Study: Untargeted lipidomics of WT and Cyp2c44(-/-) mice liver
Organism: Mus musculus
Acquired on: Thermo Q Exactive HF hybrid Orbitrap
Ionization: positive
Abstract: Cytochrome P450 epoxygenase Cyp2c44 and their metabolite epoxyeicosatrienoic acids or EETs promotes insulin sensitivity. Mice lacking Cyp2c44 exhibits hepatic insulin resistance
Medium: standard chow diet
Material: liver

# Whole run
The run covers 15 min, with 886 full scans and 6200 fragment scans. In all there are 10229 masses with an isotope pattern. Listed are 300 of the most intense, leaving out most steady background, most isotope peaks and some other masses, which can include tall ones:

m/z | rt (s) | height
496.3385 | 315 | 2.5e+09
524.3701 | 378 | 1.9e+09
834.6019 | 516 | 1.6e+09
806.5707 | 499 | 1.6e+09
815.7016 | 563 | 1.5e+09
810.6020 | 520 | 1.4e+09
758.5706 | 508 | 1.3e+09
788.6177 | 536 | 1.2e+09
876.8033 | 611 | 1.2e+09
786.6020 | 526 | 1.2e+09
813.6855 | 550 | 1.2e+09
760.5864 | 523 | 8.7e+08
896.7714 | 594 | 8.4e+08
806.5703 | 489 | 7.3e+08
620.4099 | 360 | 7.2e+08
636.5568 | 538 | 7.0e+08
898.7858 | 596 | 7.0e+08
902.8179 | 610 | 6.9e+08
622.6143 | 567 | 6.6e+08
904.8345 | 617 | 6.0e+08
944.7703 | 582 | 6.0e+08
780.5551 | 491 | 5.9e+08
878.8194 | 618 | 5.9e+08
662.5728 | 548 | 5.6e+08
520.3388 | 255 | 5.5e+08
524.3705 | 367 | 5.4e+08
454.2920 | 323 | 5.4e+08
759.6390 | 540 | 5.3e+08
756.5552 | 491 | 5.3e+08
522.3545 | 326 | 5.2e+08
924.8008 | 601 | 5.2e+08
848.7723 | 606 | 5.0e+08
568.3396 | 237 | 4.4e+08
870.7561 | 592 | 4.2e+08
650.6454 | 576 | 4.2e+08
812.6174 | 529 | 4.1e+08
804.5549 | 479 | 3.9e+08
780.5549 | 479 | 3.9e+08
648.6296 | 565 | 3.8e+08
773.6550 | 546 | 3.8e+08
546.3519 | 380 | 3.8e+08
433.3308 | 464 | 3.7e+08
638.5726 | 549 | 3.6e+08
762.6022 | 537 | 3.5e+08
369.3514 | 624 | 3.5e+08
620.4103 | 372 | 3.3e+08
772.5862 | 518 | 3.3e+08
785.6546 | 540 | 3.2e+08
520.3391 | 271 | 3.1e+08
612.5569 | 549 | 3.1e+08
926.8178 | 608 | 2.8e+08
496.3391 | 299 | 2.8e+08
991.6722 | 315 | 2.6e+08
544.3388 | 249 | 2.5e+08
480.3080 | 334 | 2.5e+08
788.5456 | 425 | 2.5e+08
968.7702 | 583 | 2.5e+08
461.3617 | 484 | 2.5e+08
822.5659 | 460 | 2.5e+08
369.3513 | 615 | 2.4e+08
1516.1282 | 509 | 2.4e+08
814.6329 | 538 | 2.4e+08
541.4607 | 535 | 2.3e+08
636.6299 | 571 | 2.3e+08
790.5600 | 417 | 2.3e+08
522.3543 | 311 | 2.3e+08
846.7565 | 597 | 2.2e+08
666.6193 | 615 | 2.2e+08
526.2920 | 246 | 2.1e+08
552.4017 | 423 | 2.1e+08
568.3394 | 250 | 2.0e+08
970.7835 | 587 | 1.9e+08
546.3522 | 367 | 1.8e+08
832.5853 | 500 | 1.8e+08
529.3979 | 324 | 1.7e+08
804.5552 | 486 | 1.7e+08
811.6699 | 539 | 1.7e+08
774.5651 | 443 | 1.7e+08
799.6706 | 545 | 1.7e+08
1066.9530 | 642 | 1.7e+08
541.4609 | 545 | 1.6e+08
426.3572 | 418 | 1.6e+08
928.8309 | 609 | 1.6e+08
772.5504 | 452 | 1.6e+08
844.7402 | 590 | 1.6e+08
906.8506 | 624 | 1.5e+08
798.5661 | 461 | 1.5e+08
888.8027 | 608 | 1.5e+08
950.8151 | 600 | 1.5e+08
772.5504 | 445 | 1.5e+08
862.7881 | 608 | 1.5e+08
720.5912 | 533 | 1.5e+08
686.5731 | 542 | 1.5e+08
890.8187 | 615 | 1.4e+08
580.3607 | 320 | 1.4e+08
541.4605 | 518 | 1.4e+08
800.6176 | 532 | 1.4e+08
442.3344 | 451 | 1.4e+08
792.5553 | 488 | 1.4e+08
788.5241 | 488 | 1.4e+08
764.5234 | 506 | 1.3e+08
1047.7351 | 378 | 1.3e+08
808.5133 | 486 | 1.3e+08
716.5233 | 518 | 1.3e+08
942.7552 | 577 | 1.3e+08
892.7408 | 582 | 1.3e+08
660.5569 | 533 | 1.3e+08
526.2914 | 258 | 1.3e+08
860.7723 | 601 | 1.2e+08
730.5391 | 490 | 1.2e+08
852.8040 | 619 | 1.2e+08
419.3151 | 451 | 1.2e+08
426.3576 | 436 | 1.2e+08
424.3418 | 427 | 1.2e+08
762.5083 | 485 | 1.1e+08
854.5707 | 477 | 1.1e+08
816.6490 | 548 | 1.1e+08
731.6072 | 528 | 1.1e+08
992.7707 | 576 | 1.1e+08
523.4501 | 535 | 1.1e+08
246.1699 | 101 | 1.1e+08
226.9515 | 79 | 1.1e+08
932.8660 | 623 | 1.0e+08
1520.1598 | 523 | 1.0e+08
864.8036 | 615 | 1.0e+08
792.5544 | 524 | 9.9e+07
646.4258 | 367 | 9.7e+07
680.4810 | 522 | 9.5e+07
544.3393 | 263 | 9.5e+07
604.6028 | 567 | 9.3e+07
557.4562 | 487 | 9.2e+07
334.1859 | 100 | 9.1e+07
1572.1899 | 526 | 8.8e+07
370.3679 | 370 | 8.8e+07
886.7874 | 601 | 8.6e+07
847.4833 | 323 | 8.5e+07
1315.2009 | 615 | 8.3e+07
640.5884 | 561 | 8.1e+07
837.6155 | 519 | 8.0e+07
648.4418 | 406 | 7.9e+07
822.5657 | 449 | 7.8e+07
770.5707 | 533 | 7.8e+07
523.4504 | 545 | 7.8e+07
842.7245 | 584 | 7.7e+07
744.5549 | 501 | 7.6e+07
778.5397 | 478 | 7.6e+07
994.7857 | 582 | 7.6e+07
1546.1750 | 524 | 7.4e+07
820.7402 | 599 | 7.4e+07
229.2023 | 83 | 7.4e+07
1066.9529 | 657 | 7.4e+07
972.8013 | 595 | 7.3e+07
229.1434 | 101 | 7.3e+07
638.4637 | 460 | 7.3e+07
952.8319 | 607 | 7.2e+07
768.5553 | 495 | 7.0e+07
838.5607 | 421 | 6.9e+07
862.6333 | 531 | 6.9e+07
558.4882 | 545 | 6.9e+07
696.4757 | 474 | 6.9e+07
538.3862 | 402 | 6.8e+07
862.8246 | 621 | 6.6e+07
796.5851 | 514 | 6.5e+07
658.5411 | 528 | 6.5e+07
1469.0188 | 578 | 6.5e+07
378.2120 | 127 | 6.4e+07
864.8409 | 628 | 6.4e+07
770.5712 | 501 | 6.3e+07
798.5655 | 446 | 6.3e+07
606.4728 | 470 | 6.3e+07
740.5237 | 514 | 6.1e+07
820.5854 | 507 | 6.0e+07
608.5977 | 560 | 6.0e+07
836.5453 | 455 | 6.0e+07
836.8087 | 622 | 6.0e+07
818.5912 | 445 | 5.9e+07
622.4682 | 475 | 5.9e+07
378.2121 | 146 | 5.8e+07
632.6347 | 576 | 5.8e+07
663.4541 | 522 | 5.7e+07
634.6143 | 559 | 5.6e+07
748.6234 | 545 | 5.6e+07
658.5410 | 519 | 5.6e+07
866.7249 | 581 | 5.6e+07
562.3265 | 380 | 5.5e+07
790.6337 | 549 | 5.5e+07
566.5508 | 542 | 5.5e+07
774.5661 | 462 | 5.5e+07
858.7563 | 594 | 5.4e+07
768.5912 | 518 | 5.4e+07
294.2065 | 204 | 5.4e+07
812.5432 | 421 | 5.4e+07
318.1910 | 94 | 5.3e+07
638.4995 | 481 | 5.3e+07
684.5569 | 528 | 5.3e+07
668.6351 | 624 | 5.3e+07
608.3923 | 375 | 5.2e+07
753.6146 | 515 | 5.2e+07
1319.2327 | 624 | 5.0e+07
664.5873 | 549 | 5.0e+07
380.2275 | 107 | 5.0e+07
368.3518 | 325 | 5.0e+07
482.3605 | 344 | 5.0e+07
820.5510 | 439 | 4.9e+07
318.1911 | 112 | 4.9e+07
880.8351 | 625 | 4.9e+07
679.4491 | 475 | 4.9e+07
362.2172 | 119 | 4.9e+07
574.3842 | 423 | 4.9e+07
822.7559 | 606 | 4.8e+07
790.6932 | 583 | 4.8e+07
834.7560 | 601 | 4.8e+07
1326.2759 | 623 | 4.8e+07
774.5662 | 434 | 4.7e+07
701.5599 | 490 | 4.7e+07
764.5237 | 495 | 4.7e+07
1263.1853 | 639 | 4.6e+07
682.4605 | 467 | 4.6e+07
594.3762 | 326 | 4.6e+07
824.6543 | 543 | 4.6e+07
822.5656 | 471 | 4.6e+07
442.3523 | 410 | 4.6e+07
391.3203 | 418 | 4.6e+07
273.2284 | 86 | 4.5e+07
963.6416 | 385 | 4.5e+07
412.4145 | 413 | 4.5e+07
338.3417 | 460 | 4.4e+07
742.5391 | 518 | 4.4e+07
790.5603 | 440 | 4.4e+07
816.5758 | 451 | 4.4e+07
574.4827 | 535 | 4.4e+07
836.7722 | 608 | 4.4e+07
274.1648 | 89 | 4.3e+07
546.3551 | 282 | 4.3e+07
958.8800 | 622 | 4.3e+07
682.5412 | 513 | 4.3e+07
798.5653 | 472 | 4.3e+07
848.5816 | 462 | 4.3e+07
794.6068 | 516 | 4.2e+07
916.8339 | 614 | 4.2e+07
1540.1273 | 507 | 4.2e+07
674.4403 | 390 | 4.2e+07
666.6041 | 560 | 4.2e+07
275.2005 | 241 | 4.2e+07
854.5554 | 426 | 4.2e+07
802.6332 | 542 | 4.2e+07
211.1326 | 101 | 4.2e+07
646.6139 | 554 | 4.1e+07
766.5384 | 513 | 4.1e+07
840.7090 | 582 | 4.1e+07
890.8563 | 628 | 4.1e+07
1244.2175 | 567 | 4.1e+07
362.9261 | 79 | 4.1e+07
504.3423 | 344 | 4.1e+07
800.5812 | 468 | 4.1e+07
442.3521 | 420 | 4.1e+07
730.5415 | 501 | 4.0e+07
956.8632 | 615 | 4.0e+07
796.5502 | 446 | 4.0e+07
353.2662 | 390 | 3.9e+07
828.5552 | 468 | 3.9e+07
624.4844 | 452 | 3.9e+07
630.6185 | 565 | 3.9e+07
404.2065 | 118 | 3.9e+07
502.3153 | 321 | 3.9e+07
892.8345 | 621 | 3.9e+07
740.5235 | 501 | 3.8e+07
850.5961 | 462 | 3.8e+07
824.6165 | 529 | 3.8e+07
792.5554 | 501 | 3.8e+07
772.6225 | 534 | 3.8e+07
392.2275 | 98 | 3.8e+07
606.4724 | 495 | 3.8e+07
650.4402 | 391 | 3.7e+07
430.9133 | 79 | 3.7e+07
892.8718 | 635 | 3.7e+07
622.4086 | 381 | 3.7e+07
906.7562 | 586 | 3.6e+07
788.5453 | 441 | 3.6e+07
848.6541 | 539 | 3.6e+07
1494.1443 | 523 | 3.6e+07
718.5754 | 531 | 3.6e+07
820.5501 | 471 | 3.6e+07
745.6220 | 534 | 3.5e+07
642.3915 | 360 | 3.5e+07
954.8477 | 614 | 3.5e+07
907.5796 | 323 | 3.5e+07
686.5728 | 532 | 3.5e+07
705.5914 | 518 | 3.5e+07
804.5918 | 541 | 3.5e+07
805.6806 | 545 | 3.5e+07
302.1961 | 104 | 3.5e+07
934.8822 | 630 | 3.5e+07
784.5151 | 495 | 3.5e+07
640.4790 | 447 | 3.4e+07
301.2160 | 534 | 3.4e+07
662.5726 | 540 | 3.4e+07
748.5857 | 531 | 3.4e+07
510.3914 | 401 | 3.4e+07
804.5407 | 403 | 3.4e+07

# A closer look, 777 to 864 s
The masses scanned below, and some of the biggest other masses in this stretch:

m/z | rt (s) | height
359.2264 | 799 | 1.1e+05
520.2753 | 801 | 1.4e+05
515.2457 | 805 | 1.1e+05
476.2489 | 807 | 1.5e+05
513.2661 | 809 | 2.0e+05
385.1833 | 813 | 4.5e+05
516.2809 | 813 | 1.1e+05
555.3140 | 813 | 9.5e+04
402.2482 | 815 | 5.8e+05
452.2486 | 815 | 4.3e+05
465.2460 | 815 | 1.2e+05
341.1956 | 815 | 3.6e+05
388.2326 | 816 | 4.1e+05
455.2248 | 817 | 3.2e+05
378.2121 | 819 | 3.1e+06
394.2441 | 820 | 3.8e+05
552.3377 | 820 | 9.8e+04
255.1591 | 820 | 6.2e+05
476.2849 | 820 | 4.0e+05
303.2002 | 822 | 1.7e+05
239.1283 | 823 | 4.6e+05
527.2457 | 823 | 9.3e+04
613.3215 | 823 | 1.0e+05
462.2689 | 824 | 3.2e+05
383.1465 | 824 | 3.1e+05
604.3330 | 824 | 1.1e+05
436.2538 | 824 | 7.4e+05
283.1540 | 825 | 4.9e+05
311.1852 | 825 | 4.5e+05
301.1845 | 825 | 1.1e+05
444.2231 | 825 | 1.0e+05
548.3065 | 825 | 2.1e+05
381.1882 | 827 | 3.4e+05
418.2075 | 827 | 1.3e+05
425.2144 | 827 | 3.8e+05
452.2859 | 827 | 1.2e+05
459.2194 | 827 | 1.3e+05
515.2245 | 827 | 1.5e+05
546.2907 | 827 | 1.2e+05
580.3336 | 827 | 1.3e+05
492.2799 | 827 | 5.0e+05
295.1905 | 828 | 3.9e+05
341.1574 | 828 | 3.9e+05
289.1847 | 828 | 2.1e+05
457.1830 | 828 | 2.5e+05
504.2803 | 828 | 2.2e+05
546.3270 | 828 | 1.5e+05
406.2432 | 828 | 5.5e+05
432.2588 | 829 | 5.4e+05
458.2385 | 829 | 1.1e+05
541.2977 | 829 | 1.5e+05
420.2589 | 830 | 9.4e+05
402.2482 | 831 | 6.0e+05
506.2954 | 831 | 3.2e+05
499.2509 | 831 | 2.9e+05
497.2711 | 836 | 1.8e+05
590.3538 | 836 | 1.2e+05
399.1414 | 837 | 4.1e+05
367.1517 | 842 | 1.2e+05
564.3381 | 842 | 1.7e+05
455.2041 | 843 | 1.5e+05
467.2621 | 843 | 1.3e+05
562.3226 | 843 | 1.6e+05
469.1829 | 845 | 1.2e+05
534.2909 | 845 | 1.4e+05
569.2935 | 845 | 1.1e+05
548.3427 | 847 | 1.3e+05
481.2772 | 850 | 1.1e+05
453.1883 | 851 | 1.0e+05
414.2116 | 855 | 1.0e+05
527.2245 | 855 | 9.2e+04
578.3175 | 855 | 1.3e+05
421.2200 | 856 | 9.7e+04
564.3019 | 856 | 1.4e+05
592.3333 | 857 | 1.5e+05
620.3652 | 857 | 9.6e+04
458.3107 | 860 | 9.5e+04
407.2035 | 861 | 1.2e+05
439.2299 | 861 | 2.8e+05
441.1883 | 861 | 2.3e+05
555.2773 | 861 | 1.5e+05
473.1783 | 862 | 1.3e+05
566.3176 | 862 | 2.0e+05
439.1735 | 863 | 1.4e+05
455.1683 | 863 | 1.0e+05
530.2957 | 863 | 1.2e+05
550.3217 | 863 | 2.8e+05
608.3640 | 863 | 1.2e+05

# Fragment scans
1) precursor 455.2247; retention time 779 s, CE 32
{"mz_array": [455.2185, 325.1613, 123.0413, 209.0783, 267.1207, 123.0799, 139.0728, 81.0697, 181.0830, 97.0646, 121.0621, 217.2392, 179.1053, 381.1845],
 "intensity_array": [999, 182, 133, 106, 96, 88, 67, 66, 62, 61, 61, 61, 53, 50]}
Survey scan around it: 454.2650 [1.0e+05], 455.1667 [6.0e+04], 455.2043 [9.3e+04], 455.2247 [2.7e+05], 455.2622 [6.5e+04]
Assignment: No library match. No formula scored well. Fragments with one fitting formula: 81.0697 C6H9+.

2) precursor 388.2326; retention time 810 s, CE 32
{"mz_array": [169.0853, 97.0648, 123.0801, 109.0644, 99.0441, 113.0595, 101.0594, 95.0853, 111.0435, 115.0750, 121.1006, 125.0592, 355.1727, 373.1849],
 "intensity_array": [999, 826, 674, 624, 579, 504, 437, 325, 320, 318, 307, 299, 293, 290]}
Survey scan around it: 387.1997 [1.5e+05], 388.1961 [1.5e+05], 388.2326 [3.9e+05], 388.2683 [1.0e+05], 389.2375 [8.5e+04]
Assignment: Best ion formula, uncertain: C19H34NO7+. This ion alone may not settle the call. Confidence 0.78.
Fragment ions:
95.0853: C7H11+
97.0648: C6H9O+
99.0441: C5H7O2+
101.0594: C5H9O2+
109.0644: C7H9O+
111.0435: C6H7O2+
113.0595: C6H9O2+
115.0750: C6H11O2+
125.0592: C7H9O2+
169.0853: C9H13O3+

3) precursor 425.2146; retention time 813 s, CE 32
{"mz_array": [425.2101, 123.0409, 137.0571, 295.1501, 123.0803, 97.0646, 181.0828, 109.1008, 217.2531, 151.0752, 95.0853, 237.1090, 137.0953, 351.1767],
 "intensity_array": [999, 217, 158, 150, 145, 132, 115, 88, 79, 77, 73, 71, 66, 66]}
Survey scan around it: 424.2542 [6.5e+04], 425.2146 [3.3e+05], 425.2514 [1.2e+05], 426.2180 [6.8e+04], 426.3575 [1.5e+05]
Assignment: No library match. Tentative formulas, best first: C20H34NaO8+ 0.17. Fragments with one fitting formula: 109.1008 C8H13+, 95.0853 C7H11+.

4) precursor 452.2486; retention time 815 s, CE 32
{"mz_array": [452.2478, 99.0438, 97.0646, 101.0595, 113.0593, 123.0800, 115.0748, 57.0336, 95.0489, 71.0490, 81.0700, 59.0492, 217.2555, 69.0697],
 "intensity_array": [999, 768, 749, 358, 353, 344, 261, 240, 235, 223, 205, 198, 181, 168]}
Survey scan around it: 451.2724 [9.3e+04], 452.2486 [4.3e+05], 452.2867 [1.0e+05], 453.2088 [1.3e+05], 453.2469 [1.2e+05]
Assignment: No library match. Tentative formulas, best first: C20H38NO10+ 0.43. Fragments with one fitting formula: 81.0700 C6H9+, 69.0697 C5H9+, 59.0492 C3H7O+, 57.0336 C3H5O+.

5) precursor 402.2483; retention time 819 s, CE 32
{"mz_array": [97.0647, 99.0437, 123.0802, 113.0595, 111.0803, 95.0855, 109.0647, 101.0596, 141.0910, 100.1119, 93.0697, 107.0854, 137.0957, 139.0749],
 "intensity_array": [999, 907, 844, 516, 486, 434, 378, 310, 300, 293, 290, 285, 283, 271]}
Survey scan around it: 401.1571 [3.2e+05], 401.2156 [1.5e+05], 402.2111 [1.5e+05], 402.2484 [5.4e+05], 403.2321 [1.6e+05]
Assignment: Best ion formula, uncertain: C20H36NO7+. Confidence 0.80.
Fragment ions:
93.0697: C7H9+
95.0855: C7H11+
97.0647: C6H9O+
99.0437: C5H7O2+
101.0596: C5H9O2+
107.0854: C8H11+
109.0647: C7H9O+
111.0803: C7H11O+
113.0595: C6H9O2+
137.0957: C9H13O+
139.0749: C8H11O2+
141.0910: C8H13O2+

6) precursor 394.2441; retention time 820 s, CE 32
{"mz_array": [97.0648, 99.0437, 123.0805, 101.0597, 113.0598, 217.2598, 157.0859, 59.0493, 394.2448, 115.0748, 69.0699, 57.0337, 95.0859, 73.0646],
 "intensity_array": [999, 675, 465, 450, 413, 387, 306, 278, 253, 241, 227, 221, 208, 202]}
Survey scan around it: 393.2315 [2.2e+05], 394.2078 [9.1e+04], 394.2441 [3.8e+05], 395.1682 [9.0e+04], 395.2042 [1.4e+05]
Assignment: Likely formula C18H32O8 ([M+NH4]+, ion C18H36NO8+). Confidence 0.78.
Fragment ions:
57.0337: C3H5O+
59.0493: C3H7O+
69.0699: C5H9+
73.0646: C4H9O+
95.0859: C7H11+
97.0648: C6H9O+
99.0437: C5H7O2+
101.0597: C5H9O2+
113.0598: C6H9O2+
115.0748: C6H11O2+
157.0859: C8H13O3+
394.2448: precursor

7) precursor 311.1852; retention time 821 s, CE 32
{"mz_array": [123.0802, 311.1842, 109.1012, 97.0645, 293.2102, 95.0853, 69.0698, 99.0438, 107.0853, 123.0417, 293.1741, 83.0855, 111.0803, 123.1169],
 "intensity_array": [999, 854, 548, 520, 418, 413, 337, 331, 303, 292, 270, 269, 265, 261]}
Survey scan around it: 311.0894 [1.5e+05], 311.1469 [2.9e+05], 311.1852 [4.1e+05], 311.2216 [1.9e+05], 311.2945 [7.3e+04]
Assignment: Best ion formula, uncertain: C15H28NaO5+. Confidence 0.50. The spectrum may be mixed.
Fragment ions:
69.0698: C5H9+
83.0855: C6H11+
95.0853: C7H11+
97.0645: C6H9O+
99.0438: C5H7O2+
107.0853: C8H11+
109.1012: C8H13+
111.0803: C7H11O+
123.0417: C5H8NaO2+
311.1842: precursor

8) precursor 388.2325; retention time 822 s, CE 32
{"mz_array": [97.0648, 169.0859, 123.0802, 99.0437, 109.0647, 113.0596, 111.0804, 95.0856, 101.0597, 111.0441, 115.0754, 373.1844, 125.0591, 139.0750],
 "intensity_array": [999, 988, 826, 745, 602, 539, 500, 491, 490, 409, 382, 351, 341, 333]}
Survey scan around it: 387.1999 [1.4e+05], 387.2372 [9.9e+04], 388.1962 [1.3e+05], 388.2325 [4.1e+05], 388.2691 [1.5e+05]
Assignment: Best ion formula, uncertain: C19H34NO7+. This ion alone may not settle the call. Confidence 0.87.
Fragment ions:
95.0856: C7H11+
97.0648: C6H9O+
99.0437: C5H7O2+
101.0597: C5H9O2+
109.0647: C7H9O+
111.0441: C6H7O2+
111.0804: C7H11O+
113.0596: C6H9O2+
115.0754: C6H11O2+
125.0591: C7H9O2+
139.0750: C8H11O2+
169.0859: C9H13O3+

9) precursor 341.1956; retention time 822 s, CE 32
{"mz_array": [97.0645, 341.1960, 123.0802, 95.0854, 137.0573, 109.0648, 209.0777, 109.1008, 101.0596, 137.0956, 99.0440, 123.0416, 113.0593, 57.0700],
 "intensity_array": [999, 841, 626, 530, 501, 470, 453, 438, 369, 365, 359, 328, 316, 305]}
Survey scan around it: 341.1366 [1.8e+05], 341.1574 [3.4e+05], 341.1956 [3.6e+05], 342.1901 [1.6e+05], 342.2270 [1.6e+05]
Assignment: Best ion formula, uncertain: C18H29O6+. This scan alone may not settle the call. Confidence 0.78. The spectrum may be mixed.
Fragment ions:
57.0700: C4H9+
95.0854: C7H11+
97.0645: C6H9O+
99.0440: C5H7O2+
101.0596: C5H9O2+
109.0648: C7H9O+
109.1008: C8H13+
113.0593: C6H9O2+
137.0956: C9H13O+
341.1960: precursor

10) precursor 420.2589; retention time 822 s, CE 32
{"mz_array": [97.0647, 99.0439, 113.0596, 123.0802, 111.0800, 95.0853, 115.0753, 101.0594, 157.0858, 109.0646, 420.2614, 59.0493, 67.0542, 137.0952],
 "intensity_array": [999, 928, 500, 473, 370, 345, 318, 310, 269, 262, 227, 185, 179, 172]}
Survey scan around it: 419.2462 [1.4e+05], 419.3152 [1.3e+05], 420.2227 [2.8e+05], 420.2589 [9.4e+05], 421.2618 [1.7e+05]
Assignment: Likely formula C20H34O8 ([M+NH4]+, ion C20H38NO8+). Confidence 0.83.
Fragment ions:
59.0493: C3H7O+
67.0542: C5H7+
95.0853: C7H11+
97.0647: C6H9O+
99.0439: C5H7O2+
101.0594: C5H9O2+
109.0646: C7H9O+
111.0800: C7H11O+
113.0596: C6H9O2+
115.0753: C6H11O2+
137.0952: C9H13O+
157.0858: C8H13O3+
420.2614: precursor

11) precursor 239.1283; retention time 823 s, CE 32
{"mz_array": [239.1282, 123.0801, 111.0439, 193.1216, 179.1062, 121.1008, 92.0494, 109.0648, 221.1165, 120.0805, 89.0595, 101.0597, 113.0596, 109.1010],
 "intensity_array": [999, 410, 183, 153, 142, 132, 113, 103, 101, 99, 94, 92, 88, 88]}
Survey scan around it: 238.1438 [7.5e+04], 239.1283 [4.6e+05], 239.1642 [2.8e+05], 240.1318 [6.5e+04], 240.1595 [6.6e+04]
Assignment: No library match. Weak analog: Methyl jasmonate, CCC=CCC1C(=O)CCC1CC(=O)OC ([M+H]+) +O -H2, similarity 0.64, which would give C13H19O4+. Tentative formulas, best first: C13H19O4+ 0.94. The first would be C13H18O4 as [M+H]+. Under C13H19O4+: fragment formulas: 221.1165 C13H17O3+, 193.1216 C12H17O2+, 179.1062 C11H15O2+, 113.0596 C6H9O2+, 111.0439 C6H7O2+, 109.1010 C8H13+, 109.0648 C7H9O+, 101.0597 C5H9O2+, 89.0595 C4H9O2+. Losses from the precursor: CH2O2 to 193.1216, C2H4O2 to 179.1062. The spectrum may be mixed.

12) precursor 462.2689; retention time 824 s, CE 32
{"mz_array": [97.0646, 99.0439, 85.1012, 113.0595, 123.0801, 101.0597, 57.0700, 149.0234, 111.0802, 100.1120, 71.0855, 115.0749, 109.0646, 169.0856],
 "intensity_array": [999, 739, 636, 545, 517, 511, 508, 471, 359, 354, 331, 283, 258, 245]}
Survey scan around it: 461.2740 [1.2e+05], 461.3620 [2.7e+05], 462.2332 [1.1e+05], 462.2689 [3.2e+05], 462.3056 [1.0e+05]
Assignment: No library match. Tentative formulas, best first: C22H40NO9+ 0.53. Under C22H40NO9+: fragments: 169.0856 C9H13O3+, 149.0234 C8H5O3+, 115.0749 C6H11O2+, 113.0595 C6H9O2+, 111.0802 C7H11O+, 109.0646 C7H9O+, 101.0597 C5H9O2+, 99.0439 C5H7O2+, 97.0646 C6H9O+, 85.1012 C6H13+, 71.0855 C5H11+, 57.0700 C4H9+.

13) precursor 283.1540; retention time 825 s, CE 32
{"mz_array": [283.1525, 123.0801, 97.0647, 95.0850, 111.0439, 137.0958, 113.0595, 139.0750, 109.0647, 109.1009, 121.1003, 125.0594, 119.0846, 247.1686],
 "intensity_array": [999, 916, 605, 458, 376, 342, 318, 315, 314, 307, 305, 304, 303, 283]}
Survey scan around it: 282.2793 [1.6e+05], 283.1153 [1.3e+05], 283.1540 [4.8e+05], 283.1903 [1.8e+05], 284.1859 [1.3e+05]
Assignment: Likely formula C15H22O5 ([M+H]+, ion C15H23O5+). Confidence 0.74. The spectrum may be mixed.
Fragment ions:
95.0850: C7H11+
97.0647: C6H9O+
109.0647: C7H9O+
109.1009: C8H13+
111.0439: C6H7O2+
113.0595: C6H9O2+
119.0846: C9H11+
125.0594: C7H9O2+
137.0958: C9H13O+
139.0750: C8H11O2+
283.1525: precursor
Structure candidates for C15H22O5 [M+H]+, most likely first:
artemisinin, CC1CCC2C(C)C(=O)OC3OC4(C)CCC1C32OO4: 29%
CC(C=CC1(O)C2(C)COC1(C)CC(O)C2)=CC(=O)O: 9%
CC1CCC23OOC(C)(O2)C2OC3(C1)C(C)C(=O)C2C: 5%
something else: 57%

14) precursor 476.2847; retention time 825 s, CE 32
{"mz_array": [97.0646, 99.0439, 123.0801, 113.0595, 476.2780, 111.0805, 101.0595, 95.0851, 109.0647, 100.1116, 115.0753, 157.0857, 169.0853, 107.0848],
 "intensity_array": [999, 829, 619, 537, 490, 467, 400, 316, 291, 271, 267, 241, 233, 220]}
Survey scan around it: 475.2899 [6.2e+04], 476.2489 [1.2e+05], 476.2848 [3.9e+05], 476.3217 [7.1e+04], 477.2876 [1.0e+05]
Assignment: Best ion formula, uncertain: C23H42NO9+. Confidence 0.55.
Fragment ions:
95.0851: C7H11+
97.0646: C6H9O+
99.0439: C5H7O2+
101.0595: C5H9O2+
107.0848: C8H11+
109.0647: C7H9O+
111.0805: C7H11O+
113.0595: C6H9O2+
115.0753: C6H11O2+
157.0857: C8H13O3+
169.0853: C9H13O3+

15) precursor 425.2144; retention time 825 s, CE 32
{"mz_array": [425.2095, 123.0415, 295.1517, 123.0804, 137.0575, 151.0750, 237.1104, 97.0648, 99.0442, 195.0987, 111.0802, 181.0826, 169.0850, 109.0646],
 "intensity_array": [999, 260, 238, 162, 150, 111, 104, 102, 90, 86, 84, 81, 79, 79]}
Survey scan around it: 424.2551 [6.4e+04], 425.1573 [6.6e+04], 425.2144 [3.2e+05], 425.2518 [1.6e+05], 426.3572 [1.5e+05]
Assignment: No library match. Tentative formulas, best first: C20H34NaO8+ 0.19. The spectrum may be mixed.

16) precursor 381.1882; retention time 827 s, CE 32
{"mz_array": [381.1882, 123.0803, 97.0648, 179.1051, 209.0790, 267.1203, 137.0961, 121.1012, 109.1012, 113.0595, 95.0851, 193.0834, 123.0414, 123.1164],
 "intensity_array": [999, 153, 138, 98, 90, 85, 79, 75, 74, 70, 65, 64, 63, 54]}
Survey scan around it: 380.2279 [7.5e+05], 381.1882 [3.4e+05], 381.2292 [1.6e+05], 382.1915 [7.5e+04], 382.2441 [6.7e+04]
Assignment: Likely formula C18H30O7 ([M+Na]+, ion C18H30NaO7+). Confidence 0.82. The spectrum may be mixed.
Fragment ions:
95.0851: C7H11+
97.0648: C6H9O+
109.1012: C8H13+
113.0595: C6H9O2+
123.0414: C5H8NaO2+
137.0961: C9H13O+
179.1051: C9H16NaO2+
193.0834: C9H14NaO3+
209.0790: C9H14NaO4+
267.1203: C12H20NaO5+
381.1882: precursor

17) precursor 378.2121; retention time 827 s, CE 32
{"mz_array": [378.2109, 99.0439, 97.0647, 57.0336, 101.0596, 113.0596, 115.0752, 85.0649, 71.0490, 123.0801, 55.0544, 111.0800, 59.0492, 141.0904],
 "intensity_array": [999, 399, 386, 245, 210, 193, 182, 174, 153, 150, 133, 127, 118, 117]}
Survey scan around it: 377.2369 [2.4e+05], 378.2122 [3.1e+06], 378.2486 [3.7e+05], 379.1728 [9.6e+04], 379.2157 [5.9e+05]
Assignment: Likely formula C17H28O8 ([M+NH4]+, ion C17H32NO8+). This scan alone may not settle the call. Confidence 0.72.
Fragment ions:
55.0544: C4H7+
57.0336: C3H5O+
59.0492: C3H7O+
71.0490: C4H7O+
85.0649: C5H9O+
97.0647: C6H9O+
99.0439: C5H7O2+
101.0596: C5H9O2+
111.0800: C7H11O+
113.0596: C6H9O2+
115.0752: C6H11O2+
141.0904: C8H13O2+
378.2109: precursor
Structure candidates for C17H28O8 [M+NH4]+, most likely first:
C(OCC(COCC1CO1)(COCC1CO1)COCC1CO1)C1CO1: 16%
something else: 84%

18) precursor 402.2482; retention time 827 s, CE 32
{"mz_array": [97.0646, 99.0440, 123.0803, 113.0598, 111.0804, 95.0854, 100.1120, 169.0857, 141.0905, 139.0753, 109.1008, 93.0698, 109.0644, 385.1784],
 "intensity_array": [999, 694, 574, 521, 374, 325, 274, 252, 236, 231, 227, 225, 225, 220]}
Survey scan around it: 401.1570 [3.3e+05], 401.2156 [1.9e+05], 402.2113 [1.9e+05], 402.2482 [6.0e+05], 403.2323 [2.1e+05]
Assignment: Best ion formula, uncertain: C20H36NO7+. Confidence 0.68.
Fragment ions:
93.0698: C7H9+
95.0854: C7H11+
97.0646: C6H9O+
99.0440: C5H7O2+
109.0644: C7H9O+
109.1008: C8H13+
111.0804: C7H11O+
113.0598: C6H9O2+
139.0753: C8H11O2+
141.0905: C8H13O2+
169.0857: C9H13O3+

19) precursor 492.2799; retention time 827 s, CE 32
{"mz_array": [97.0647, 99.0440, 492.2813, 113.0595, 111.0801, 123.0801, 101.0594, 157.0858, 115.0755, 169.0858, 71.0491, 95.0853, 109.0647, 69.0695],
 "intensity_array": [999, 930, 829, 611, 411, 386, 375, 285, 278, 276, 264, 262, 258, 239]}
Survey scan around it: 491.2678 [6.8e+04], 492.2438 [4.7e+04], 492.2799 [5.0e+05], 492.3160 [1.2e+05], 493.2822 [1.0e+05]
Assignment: Composition C23H42NO10+; not identified further. This scan alone may not settle the call. Confidence 0.90.
Fragment ions:
69.0695: C5H9+
71.0491: C4H7O+
95.0853: C7H11+
97.0647: C6H9O+
99.0440: C5H7O2+
101.0594: C5H9O2+
109.0647: C7H9O+
111.0801: C7H11O+
113.0595: C6H9O2+
115.0755: C6H11O2+
157.0858: C8H13O3+
169.0858: C9H13O3+
492.2813: precursor

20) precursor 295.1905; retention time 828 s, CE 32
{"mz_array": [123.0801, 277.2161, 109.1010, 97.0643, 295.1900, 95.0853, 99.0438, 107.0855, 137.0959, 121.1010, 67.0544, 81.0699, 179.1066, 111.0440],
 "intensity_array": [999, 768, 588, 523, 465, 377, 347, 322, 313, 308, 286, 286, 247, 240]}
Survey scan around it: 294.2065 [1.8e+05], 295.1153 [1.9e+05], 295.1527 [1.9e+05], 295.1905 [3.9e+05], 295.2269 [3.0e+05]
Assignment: Composition C17H27O4+; not identified further. Confidence 0.99.
Fragment ions:
67.0544: C5H7+
81.0699: C6H9+
95.0853: C7H11+
97.0643: C6H9O+
99.0438: C5H7O2+
107.0855: C8H11+
109.1010: C8H13+
111.0440: C6H7O2+
137.0959: C9H13O+
179.1066: C11H15O2+
295.1900: precursor

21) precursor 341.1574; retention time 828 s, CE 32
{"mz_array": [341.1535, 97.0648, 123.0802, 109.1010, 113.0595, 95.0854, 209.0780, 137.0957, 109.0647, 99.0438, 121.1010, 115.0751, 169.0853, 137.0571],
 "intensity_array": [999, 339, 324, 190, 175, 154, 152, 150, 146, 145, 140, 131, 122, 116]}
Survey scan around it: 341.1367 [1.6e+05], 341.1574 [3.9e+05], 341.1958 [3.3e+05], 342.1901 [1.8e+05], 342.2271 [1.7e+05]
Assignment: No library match. Tentative formulas, best first: C15H26NaO7+ 0.22. Fragments with one fitting formula: 109.1010 C8H13+, 95.0854 C7H11+. The spectrum may be mixed.

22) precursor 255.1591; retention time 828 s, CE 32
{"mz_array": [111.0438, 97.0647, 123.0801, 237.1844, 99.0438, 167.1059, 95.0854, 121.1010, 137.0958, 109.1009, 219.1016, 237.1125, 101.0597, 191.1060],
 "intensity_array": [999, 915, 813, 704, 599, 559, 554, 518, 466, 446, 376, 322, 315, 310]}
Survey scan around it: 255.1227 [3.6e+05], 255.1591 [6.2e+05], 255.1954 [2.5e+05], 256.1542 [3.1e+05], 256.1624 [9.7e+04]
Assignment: Likely formula C14H22O4 ([M+H]+, ion C14H23O4+). Confidence 0.77. The spectrum may be mixed.
Fragment ions:
95.0854: C7H11+
97.0647: C6H9O+
99.0438: C5H7O2+
101.0597: C5H9O2+
109.1009: C8H13+
111.0438: C6H7O2+
137.0958: C9H13O+
167.1059: C10H15O2+ (C4H8O2 lost)
191.1060: C12H15O2+

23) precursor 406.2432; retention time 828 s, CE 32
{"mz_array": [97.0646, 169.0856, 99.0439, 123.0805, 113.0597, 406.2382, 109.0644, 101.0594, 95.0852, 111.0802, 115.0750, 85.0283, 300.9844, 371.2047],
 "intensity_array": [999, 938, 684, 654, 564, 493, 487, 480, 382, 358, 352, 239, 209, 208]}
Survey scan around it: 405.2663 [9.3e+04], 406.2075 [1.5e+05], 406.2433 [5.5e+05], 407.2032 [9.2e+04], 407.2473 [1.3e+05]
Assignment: Likely formula C19H32O8 ([M+NH4]+, ion C19H36NO8+). Confidence 0.85.
Fragment ions:
85.0283: C4H5O2+
95.0852: C7H11+
97.0646: C6H9O+
99.0439: C5H7O2+
101.0594: C5H9O2+
109.0644: C7H9O+
111.0802: C7H11O+
113.0597: C6H9O2+
115.0750: C6H11O2+
169.0856: C9H13O3+
371.2047: C19H31O7+ (H2O + NH3 lost)
406.2382: precursor

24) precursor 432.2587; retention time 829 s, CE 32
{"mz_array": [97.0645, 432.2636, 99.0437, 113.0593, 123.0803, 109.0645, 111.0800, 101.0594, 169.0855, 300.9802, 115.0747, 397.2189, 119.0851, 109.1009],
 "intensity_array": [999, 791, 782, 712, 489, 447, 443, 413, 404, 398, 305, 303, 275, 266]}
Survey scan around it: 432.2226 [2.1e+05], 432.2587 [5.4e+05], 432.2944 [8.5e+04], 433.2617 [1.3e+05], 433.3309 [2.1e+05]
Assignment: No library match. Tentative formulas, best first: C21H38NO8+ 0.59. Under C21H38NO8+: fragments: 397.2189 C21H33O7+, 169.0855 C9H13O3+, 119.0851 C9H11+, 115.0747 C6H11O2+, 113.0593 C6H9O2+, 111.0800 C7H11O+, 109.1009 C8H13+, 109.0645 C7H9O+, 101.0594 C5H9O2+, 99.0437 C5H7O2+, 97.0645 C6H9O+. Losses from the precursor: H2O + NH3 to 397.2189.

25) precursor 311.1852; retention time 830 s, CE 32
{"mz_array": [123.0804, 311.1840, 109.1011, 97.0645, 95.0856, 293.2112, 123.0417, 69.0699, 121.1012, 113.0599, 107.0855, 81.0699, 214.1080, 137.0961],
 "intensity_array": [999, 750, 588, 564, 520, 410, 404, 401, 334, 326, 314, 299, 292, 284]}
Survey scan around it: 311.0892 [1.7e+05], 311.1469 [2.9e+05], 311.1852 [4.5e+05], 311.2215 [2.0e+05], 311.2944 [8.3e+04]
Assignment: Best ion formula, uncertain: C17H27O5+. This scan alone may not settle the call. Confidence 0.83. The spectrum may be mixed.
Fragment ions:
69.0699: C5H9+
81.0699: C6H9+
95.0856: C7H11+
97.0645: C6H9O+
107.0855: C8H11+
109.1011: C8H13+
113.0599: C6H9O2+
137.0961: C9H13O+
311.1840: precursor

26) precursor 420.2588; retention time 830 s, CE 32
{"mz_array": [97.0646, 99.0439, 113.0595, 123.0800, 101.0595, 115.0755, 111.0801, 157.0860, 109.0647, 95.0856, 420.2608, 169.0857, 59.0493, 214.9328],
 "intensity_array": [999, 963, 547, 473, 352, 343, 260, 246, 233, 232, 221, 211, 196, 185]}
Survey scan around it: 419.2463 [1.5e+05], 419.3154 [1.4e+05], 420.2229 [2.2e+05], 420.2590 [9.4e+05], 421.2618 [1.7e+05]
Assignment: Likely formula C20H34O8 ([M+NH4]+, ion C20H38NO8+). Confidence 0.83.
Fragment ions:
59.0493: C3H7O+
95.0856: C7H11+
97.0646: C6H9O+
99.0439: C5H7O2+
101.0595: C5H9O2+
109.0647: C7H9O+
111.0801: C7H11O+
113.0595: C6H9O2+
115.0755: C6H11O2+
157.0860: C8H13O3+
169.0857: C9H13O3+
420.2608: precursor

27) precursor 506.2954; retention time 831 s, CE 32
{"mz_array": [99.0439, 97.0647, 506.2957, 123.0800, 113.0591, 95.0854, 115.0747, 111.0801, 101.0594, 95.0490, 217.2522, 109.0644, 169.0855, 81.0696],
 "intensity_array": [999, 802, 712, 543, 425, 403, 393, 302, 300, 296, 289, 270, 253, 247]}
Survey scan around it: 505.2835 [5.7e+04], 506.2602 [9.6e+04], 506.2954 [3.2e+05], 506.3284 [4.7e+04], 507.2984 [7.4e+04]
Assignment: Best ion formula, uncertain: C24H44NO10+. This spectrum alone may not be enough to confirm it. Confidence 0.62.
Fragment ions:
81.0696: C6H9+
95.0490: C6H7O+
95.0854: C7H11+
97.0647: C6H9O+
99.0439: C5H7O2+
101.0594: C5H9O2+
109.0644: C7H9O+
111.0801: C7H11O+
113.0591: C6H9O2+
115.0747: C6H11O2+
169.0855: C9H13O3+
506.2957: precursor

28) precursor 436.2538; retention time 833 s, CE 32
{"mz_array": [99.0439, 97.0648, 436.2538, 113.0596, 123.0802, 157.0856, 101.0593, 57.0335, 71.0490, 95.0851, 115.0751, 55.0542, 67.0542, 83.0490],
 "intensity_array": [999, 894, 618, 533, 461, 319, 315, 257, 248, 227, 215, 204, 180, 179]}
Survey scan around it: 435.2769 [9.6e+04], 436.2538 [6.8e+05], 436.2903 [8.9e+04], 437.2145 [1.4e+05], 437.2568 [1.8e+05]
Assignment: Likely formula C20H34O9 ([M+NH4]+, ion C20H38NO9+). Confidence 0.84.
Fragment ions:
55.0542: C4H7+
57.0335: C3H5O+
67.0542: C5H7+
71.0490: C4H7O+
83.0490: C5H7O+
95.0851: C7H11+
97.0648: C6H9O+
99.0439: C5H7O2+
101.0593: C5H9O2+
113.0596: C6H9O2+
115.0751: C6H11O2+
157.0856: C8H13O3+
436.2538: precursor

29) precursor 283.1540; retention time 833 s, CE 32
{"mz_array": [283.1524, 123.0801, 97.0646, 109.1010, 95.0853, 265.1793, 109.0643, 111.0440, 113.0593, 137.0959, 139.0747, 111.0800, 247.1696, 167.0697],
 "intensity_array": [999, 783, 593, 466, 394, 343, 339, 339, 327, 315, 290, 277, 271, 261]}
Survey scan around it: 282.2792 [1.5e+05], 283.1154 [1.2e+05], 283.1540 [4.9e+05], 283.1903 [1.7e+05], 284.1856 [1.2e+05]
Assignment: Likely formula C15H22O5 ([M+H]+, ion C15H23O5+). Confidence 0.77. The spectrum may be mixed.
Fragment ions:
95.0853: C7H11+
97.0646: C6H9O+
109.0643: C7H9O+
109.1010: C8H13+
111.0440: C6H7O2+
111.0800: C7H11O+
113.0593: C6H9O2+
137.0959: C9H13O+
139.0747: C8H11O2+
167.0697: C9H11O3+
283.1524: precursor

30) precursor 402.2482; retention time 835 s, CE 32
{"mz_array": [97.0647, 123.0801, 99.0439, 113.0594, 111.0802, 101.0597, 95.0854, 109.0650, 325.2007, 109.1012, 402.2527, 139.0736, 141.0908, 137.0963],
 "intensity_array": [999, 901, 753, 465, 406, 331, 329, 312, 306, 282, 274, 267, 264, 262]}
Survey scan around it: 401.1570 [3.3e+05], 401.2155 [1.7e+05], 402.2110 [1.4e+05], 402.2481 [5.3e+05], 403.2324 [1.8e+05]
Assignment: Best ion formula, uncertain: C20H36NO7+. Confidence 0.80.
Fragment ions:
95.0854: C7H11+
97.0647: C6H9O+
99.0439: C5H7O2+
101.0597: C5H9O2+
109.0650: C7H9O+
109.1012: C8H13+
111.0802: C7H11O+
113.0594: C6H9O2+
137.0963: C9H13O+
141.0908: C8H13O2+
325.2007: C18H29O5+ (C2H7NO2 lost)
402.2527: precursor

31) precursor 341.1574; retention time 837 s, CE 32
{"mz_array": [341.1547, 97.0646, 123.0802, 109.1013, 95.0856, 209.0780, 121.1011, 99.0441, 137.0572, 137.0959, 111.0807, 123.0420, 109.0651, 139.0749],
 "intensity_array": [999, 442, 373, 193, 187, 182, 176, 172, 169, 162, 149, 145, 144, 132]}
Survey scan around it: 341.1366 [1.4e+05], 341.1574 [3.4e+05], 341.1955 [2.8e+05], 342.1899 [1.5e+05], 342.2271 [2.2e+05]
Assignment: Likely formula C15H26O7 ([M+Na]+, ion C15H26NaO7+). This scan alone may not settle the call. Confidence 0.72. The spectrum may be mixed.
Fragment ions:
95.0856: C7H11+
97.0646: C6H9O+
99.0441: C5H7O2+
109.0651: C7H9O+
109.1013: C8H13+
111.0807: C7H11O+
123.0420: C5H8NaO2+
137.0572: C6H10NaO2+
137.0959: C9H13O+
139.0749: C8H11O2+
209.0780: C9H14NaO4+
341.1547: precursor

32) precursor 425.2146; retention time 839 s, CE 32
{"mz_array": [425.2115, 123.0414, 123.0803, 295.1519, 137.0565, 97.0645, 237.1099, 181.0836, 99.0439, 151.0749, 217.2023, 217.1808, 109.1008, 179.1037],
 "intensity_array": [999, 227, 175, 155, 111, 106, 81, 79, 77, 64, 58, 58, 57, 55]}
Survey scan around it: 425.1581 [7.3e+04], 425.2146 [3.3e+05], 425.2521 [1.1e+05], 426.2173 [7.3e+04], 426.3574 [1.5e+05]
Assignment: Likely formula C20H34O8 ([M+Na]+, ion C20H34NaO8+). Confidence 0.75.
Fragment ions:
97.0645: C6H9O+
99.0439: C5H7O2+
109.1008: C8H13+
123.0414: C5H8NaO2+
137.0565: C6H10NaO2+
151.0749: C9H11O2+
179.1037: C9H16NaO2+
181.0836: C8H14NaO3+
217.1808: C12H25O3+
237.1099: C11H18NaO4+
425.2115: precursor

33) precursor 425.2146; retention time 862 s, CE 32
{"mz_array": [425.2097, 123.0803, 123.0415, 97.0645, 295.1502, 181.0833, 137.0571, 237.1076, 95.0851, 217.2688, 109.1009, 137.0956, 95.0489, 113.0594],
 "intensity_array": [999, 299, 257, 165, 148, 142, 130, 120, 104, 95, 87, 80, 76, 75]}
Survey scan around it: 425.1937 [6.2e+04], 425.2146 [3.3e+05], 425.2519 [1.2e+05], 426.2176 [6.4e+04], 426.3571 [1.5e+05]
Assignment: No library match. Tentative formulas, best first: C20H34NaO8+ 0.24. Fragments with one fitting formula: 109.1009 C8H13+, 95.0851 C7H11+. The spectrum may be mixed.

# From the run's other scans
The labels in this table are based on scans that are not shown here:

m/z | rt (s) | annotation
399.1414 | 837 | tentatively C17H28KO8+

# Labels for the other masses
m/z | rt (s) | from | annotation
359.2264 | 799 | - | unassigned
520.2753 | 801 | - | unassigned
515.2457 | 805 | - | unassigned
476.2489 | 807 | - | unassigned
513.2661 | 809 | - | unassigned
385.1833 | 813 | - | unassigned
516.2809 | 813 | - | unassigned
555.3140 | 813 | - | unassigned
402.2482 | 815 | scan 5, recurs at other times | tentatively C20H36NO7+ (perhaps background, or a peak's tail)
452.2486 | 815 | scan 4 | unassigned
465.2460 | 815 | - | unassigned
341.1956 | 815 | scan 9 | tentatively C18H29O6+ (the spectrum may be mixed)
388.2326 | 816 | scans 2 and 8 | tentatively C19H34NO7+
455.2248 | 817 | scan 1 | unassigned
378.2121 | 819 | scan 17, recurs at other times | probably C17H28O8 [M+NH4]+ (perhaps background, or a peak's tail)
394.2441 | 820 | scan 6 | probably C18H32O8 [M+NH4]+
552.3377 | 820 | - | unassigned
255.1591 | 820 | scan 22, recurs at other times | probably C14H22O4 [M+H]+ (the spectrum may be mixed) (perhaps background, or a peak's tail)
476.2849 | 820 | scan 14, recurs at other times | tentatively C23H42NO9+ (perhaps background, or a peak's tail)
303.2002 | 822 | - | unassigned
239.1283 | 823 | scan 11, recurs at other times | unassigned (perhaps background, or a peak's tail)
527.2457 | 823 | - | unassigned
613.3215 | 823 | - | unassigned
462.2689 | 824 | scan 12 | unassigned
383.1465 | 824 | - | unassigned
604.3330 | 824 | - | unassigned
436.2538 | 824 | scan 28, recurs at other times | probably C20H34O9 [M+NH4]+ (perhaps background, or a peak's tail)
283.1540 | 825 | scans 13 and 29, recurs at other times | probably C15H22O5 [M+H]+ (the spectrum may be mixed) (perhaps background, or a peak's tail)
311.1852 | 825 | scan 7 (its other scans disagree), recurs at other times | tentatively C15H28NaO5+ (the spectrum may be mixed) (perhaps background, or a peak's tail)
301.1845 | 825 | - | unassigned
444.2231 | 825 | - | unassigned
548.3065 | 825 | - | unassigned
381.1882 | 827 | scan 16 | probably C18H30O7 [M+Na]+ (the spectrum may be mixed)
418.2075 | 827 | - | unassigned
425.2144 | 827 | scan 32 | probably C20H34O8 [M+Na]+
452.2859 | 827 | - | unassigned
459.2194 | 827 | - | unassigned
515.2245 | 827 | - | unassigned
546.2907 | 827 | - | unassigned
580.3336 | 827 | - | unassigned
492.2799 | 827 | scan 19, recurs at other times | probably C23H42NO10+ (perhaps background, or a peak's tail)
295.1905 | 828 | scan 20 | C17H27O4+
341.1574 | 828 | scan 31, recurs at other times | probably C15H26O7 [M+Na]+ (the spectrum may be mixed) (perhaps background, or a peak's tail)
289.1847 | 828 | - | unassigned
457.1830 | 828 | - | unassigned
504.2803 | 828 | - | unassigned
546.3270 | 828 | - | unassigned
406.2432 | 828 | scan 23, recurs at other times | probably C19H32O8 [M+NH4]+ (perhaps background, or a peak's tail)
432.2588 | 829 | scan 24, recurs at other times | unassigned (perhaps background, or a peak's tail)
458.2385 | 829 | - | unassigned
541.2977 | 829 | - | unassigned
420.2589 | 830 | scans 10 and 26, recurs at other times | probably C20H34O8 [M+NH4]+ (perhaps background, or a peak's tail)
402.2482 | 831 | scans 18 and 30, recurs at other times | tentatively C20H36NO7+ (perhaps background, or a peak's tail)
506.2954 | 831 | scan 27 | tentatively C24H44NO10+
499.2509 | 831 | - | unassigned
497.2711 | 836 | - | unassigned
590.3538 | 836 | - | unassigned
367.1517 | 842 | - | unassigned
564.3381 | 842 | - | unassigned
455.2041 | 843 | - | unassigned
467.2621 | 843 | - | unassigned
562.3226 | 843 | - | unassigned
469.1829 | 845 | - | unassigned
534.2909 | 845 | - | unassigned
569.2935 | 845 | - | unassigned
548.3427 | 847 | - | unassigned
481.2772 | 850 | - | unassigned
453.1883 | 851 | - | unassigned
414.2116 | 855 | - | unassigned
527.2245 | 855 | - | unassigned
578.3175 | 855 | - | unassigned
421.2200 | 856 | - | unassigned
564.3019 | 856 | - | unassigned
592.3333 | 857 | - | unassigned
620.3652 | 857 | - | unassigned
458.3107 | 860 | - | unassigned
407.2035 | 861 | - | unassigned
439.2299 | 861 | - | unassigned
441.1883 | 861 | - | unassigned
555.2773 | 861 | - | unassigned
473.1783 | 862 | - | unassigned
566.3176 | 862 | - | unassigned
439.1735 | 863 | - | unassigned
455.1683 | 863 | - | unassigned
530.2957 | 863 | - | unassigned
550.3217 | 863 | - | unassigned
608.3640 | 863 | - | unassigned